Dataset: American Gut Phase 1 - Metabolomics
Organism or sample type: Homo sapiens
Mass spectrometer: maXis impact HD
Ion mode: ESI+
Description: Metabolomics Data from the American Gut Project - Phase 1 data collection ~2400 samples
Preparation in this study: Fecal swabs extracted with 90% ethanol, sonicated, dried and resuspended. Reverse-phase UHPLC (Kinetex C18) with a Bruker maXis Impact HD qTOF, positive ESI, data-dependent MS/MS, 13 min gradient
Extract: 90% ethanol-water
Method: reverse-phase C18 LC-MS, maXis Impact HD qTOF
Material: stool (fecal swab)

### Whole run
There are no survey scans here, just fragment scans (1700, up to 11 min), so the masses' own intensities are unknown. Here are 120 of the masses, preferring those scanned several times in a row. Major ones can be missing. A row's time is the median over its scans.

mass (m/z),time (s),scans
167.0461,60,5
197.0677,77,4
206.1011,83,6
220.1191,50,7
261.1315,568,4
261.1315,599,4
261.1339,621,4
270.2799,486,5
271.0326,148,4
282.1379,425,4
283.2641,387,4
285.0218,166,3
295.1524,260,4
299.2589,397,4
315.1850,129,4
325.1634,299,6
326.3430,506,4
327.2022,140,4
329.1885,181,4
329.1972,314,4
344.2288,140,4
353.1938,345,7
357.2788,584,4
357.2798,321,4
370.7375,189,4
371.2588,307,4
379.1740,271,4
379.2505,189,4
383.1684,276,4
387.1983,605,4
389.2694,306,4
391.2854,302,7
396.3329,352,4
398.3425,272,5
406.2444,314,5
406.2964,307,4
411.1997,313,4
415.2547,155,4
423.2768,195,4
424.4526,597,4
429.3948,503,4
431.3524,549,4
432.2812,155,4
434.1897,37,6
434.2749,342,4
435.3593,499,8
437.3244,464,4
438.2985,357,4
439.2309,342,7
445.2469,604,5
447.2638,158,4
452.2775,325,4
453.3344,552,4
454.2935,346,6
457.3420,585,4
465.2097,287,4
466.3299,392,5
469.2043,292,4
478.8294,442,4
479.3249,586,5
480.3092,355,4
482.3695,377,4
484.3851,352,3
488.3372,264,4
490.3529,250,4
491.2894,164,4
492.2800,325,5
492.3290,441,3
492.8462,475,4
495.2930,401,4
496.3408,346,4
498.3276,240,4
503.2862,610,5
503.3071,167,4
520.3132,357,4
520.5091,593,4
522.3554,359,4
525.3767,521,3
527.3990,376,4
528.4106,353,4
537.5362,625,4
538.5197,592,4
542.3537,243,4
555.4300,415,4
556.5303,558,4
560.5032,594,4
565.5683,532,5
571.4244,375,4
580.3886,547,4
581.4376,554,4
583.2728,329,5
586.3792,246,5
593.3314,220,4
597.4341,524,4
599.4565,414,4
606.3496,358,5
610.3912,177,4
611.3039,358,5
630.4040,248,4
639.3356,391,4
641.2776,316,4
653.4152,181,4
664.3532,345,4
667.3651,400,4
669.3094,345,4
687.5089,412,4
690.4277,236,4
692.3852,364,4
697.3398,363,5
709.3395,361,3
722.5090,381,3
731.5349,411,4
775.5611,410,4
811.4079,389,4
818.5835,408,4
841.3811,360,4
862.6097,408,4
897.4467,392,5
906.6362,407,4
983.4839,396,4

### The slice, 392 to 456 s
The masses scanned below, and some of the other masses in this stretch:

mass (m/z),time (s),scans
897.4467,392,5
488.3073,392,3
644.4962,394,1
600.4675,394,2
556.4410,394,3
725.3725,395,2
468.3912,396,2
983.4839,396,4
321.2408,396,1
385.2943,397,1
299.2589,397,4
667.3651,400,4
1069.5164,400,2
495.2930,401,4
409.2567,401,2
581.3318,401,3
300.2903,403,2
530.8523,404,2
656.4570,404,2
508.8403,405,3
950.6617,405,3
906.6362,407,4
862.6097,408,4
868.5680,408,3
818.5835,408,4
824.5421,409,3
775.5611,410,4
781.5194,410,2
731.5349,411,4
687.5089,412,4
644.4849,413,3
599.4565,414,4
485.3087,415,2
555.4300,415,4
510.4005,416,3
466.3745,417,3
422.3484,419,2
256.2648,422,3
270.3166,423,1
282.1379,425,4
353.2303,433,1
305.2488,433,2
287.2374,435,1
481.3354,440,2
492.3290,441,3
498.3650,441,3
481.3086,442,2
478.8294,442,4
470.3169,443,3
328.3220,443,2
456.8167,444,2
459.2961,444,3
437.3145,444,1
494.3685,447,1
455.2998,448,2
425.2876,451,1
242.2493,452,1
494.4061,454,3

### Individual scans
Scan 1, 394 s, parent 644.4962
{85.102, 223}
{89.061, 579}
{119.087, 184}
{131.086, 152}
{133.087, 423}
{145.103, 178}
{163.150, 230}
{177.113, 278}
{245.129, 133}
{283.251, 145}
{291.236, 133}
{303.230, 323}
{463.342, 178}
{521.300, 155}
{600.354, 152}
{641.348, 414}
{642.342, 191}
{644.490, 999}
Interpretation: Tentative composition C32H70NO11+. Much of the strong signal is not assigned to this ion.

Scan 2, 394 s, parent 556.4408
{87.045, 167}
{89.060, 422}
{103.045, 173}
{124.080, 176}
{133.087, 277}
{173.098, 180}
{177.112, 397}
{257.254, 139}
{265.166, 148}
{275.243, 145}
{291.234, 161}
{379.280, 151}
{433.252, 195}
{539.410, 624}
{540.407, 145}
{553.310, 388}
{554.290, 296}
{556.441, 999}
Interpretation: Tentative composition C28H62NO9+.

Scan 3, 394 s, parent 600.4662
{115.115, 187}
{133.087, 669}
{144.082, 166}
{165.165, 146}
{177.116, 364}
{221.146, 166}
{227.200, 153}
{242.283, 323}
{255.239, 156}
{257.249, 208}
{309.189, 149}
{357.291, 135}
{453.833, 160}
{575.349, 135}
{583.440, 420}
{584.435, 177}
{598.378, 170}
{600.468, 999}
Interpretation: Ion formula C30H66NO10+; adduct and structure open.

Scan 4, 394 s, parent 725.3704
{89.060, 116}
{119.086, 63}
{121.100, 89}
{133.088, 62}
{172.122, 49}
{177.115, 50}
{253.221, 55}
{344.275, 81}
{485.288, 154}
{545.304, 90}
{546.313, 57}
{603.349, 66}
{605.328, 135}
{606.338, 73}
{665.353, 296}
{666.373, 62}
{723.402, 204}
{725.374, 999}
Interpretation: Tentative composition C35H58NaO14+. A better scan would help confirm this.
Peak assignments: 725.374 C35H58NaO14+ (precursor); 546.313 C29H47NaO8+•; 545.304 C29H46NaO8+; 485.288 C27H42NaO6+; 121.100 C9H13+; 119.086 C9H11+; 89.060 C4H9O2+

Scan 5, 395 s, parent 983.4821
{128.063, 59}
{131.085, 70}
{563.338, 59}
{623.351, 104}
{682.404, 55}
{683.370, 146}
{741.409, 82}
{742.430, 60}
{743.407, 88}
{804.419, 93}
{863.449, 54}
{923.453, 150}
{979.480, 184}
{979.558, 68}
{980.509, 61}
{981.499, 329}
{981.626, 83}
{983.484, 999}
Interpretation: Ion formula C47H76NaO20+; adduct and structure open. A better scan would help confirm this.
Peak assignments: 983.484 C47H76NaO20+ (precursor); 923.453 C45H72NaO18+; 743.407 C34H63O17+; 741.409 C31H65O19+; 683.370 C28H59O18+; 682.404 C38H59NaO9+•; 131.085 C10H11+

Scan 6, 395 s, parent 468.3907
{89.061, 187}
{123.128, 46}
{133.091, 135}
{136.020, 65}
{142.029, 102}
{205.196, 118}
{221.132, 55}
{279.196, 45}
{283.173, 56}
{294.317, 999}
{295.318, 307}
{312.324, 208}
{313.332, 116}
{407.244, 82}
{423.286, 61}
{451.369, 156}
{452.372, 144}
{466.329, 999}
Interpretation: Tentative composition C24H54NO7+. A better scan would help confirm this.

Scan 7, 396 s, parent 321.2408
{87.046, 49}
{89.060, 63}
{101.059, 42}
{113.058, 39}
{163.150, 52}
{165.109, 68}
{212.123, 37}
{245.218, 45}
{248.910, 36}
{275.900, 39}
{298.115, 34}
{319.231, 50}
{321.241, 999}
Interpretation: Tentative composition C20H33O3+. A better scan would help confirm this.

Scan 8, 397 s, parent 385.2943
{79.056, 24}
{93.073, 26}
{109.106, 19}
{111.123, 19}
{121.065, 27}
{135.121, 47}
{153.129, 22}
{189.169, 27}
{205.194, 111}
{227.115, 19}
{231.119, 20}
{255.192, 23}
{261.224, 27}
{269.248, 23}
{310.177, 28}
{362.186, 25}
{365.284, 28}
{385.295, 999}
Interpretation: Tentative composition C22H41O5+. A better scan would help confirm this.

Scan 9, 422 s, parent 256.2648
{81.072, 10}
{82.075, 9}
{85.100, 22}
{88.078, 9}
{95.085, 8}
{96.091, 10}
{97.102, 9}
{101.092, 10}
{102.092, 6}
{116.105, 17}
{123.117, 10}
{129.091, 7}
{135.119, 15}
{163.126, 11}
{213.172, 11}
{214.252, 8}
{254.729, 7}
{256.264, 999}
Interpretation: Ion formula C16H34NO+; adduct and structure open. A better scan would help confirm this.

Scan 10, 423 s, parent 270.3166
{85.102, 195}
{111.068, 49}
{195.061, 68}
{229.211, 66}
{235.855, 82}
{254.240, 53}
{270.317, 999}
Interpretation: Tentative composition C18H40N+.

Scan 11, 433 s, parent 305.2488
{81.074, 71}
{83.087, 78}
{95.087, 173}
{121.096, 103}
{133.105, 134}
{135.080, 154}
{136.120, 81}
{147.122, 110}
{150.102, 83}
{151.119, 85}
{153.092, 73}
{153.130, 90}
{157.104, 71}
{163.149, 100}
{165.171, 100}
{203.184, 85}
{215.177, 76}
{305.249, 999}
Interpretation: Tentative composition C20H33O2+.

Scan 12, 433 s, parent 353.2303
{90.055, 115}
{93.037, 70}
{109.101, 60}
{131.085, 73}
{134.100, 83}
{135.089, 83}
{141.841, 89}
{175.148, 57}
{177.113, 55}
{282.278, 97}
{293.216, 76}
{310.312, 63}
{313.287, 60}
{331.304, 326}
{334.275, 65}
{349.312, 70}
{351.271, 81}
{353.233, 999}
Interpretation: By mass alone: 131.085 C10H11+, 109.101 C8H13+, 90.055 C3H8NO2+. No formula scored well. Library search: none.

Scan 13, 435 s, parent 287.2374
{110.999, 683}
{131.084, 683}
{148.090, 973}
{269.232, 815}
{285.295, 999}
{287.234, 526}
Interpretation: Tentative composition C20H31O+. Another ion of the same compound would help confirm this.

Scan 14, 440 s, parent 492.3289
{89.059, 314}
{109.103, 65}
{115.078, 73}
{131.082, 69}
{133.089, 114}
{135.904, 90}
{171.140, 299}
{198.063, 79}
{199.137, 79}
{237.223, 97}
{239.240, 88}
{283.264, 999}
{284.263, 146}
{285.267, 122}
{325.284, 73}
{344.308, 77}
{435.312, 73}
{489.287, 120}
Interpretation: Tentative composition C28H46NO6+. A better scan would help confirm this.
Peak assignments: 435.312 C26H43O5+; 283.264 C18H35O2+

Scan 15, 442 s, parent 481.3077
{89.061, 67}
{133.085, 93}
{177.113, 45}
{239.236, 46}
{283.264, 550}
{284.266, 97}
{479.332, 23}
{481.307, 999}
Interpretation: Tentative composition C29H46KO3+. Another ion of the same compound would help confirm this.
Peak assignments: 481.307 C29H46KO3+ (precursor); 283.264 C18H35O2+; 239.236 C16H31O+

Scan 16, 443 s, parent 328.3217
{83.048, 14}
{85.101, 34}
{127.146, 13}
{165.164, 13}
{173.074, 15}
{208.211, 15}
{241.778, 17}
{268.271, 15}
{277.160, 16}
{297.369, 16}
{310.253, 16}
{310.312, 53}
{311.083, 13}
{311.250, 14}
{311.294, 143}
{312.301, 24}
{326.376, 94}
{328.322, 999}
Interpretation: Ion formula C20H42NO2+; adduct and structure open.

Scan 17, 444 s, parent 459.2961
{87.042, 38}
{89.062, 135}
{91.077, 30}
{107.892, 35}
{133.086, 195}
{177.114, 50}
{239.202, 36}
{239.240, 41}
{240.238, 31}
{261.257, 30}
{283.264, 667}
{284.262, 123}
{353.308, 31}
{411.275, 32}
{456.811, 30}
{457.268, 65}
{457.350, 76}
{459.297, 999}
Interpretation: Tentative composition C28H40N2NaO2+. Another ion of the same compound would help confirm this.
Peak assignments: 459.297 C28H40N2NaO2+ (precursor); 411.275 C27H36N2Na+; 283.264 C18H35O2+; 261.257 C19H33+

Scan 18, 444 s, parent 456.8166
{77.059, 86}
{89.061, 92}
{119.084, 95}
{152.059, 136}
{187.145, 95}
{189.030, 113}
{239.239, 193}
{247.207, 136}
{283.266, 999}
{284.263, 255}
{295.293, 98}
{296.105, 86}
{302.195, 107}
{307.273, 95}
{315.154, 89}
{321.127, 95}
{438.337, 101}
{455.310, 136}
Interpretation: By mass alone: 77.059 C3H9O2+. No formula scored well. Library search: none.

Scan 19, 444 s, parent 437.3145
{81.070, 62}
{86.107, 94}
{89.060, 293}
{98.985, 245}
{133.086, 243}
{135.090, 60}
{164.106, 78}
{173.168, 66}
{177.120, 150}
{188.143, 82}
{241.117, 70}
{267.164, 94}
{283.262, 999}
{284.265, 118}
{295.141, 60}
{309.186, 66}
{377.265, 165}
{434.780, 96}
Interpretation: Tentative composition C28H41N2O2+. A better scan would help confirm this.
Peak assignments: 283.262 C18H35O2+; 188.143 C13H18N+; 164.106 C10H14NO+; 81.070 C6H9+

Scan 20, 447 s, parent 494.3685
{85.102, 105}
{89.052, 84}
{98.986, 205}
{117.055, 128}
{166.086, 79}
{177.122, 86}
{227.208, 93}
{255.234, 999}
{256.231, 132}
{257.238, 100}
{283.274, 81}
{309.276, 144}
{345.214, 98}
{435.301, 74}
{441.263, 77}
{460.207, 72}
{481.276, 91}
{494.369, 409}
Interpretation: By mass alone: 117.055 C5H9O3+, 85.102 C6H13+. No formula scored well. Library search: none.

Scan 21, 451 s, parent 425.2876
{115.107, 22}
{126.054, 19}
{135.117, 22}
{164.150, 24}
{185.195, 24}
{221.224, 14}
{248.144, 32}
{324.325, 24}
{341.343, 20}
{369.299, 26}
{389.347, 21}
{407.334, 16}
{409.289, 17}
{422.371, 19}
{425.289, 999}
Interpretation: Tentative composition C22H42NaO6+. A better scan would help confirm this.

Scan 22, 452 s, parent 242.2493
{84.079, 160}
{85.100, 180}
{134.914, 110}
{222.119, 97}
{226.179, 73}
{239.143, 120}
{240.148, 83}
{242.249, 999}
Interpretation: Ion formula C15H32NO+; adduct and structure open. A better scan would help confirm this.

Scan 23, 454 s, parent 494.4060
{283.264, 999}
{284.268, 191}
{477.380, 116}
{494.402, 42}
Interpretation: Ion formula C26H56NO7+; adduct and structure open. Much of the strong signal is not assigned to this ion.

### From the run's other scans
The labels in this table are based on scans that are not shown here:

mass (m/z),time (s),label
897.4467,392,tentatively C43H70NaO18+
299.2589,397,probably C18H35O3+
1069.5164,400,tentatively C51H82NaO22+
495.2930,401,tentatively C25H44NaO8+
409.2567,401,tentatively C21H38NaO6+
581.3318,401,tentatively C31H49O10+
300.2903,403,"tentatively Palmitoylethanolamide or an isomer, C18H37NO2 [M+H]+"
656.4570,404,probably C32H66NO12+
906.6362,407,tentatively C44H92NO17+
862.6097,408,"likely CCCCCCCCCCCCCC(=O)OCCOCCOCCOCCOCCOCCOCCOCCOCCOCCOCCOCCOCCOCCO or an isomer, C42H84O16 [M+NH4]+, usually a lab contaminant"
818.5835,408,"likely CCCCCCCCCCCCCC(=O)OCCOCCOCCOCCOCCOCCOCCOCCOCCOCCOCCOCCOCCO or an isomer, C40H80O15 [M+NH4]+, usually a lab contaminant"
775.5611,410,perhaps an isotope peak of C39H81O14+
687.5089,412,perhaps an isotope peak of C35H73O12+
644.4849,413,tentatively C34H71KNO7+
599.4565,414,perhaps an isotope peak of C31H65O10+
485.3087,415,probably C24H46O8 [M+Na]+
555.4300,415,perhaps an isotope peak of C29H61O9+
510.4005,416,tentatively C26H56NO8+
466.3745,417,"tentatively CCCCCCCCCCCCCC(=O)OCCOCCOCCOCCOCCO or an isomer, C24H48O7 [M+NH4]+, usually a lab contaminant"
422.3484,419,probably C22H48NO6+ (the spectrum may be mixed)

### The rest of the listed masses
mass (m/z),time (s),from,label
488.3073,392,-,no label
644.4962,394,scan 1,"tentatively C32H70NO11+ (the spectrum may be mixed), in a PEG-type series, so probably a contaminant"
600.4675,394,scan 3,"probably C30H66NO10+, in a PEG-type series, so probably a contaminant"
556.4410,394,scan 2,"tentatively C28H62NO9+, in a PEG-type series, so probably a contaminant"
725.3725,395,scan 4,tentatively C35H58NaO14+
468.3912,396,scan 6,"tentatively C24H54NO7+, in a PEG-type series, so probably a contaminant"
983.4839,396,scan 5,probably C47H76NaO20+
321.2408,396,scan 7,tentatively C20H33O3+
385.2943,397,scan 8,tentatively C22H41O5+
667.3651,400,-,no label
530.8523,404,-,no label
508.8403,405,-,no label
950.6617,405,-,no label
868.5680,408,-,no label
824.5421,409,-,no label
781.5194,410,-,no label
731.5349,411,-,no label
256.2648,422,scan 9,probably C16H34NO+
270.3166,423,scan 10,tentatively C18H40N+
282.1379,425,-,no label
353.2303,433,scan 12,no label
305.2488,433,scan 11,tentatively C20H33O2+
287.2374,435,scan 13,tentatively C20H31O+
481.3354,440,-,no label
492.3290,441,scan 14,tentatively C28H46NO6+
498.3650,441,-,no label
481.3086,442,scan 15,tentatively C29H46KO3+
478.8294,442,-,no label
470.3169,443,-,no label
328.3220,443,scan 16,probably C20H42NO2+
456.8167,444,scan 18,no label
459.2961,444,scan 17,tentatively C28H40N2NaO2+
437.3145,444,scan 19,tentatively C28H41N2O2+
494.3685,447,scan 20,no label
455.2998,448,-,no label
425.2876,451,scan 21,tentatively C22H42NaO6+
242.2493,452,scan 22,probably C15H32NO+
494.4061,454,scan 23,probably C26H56NO7+ (the spectrum may be mixed)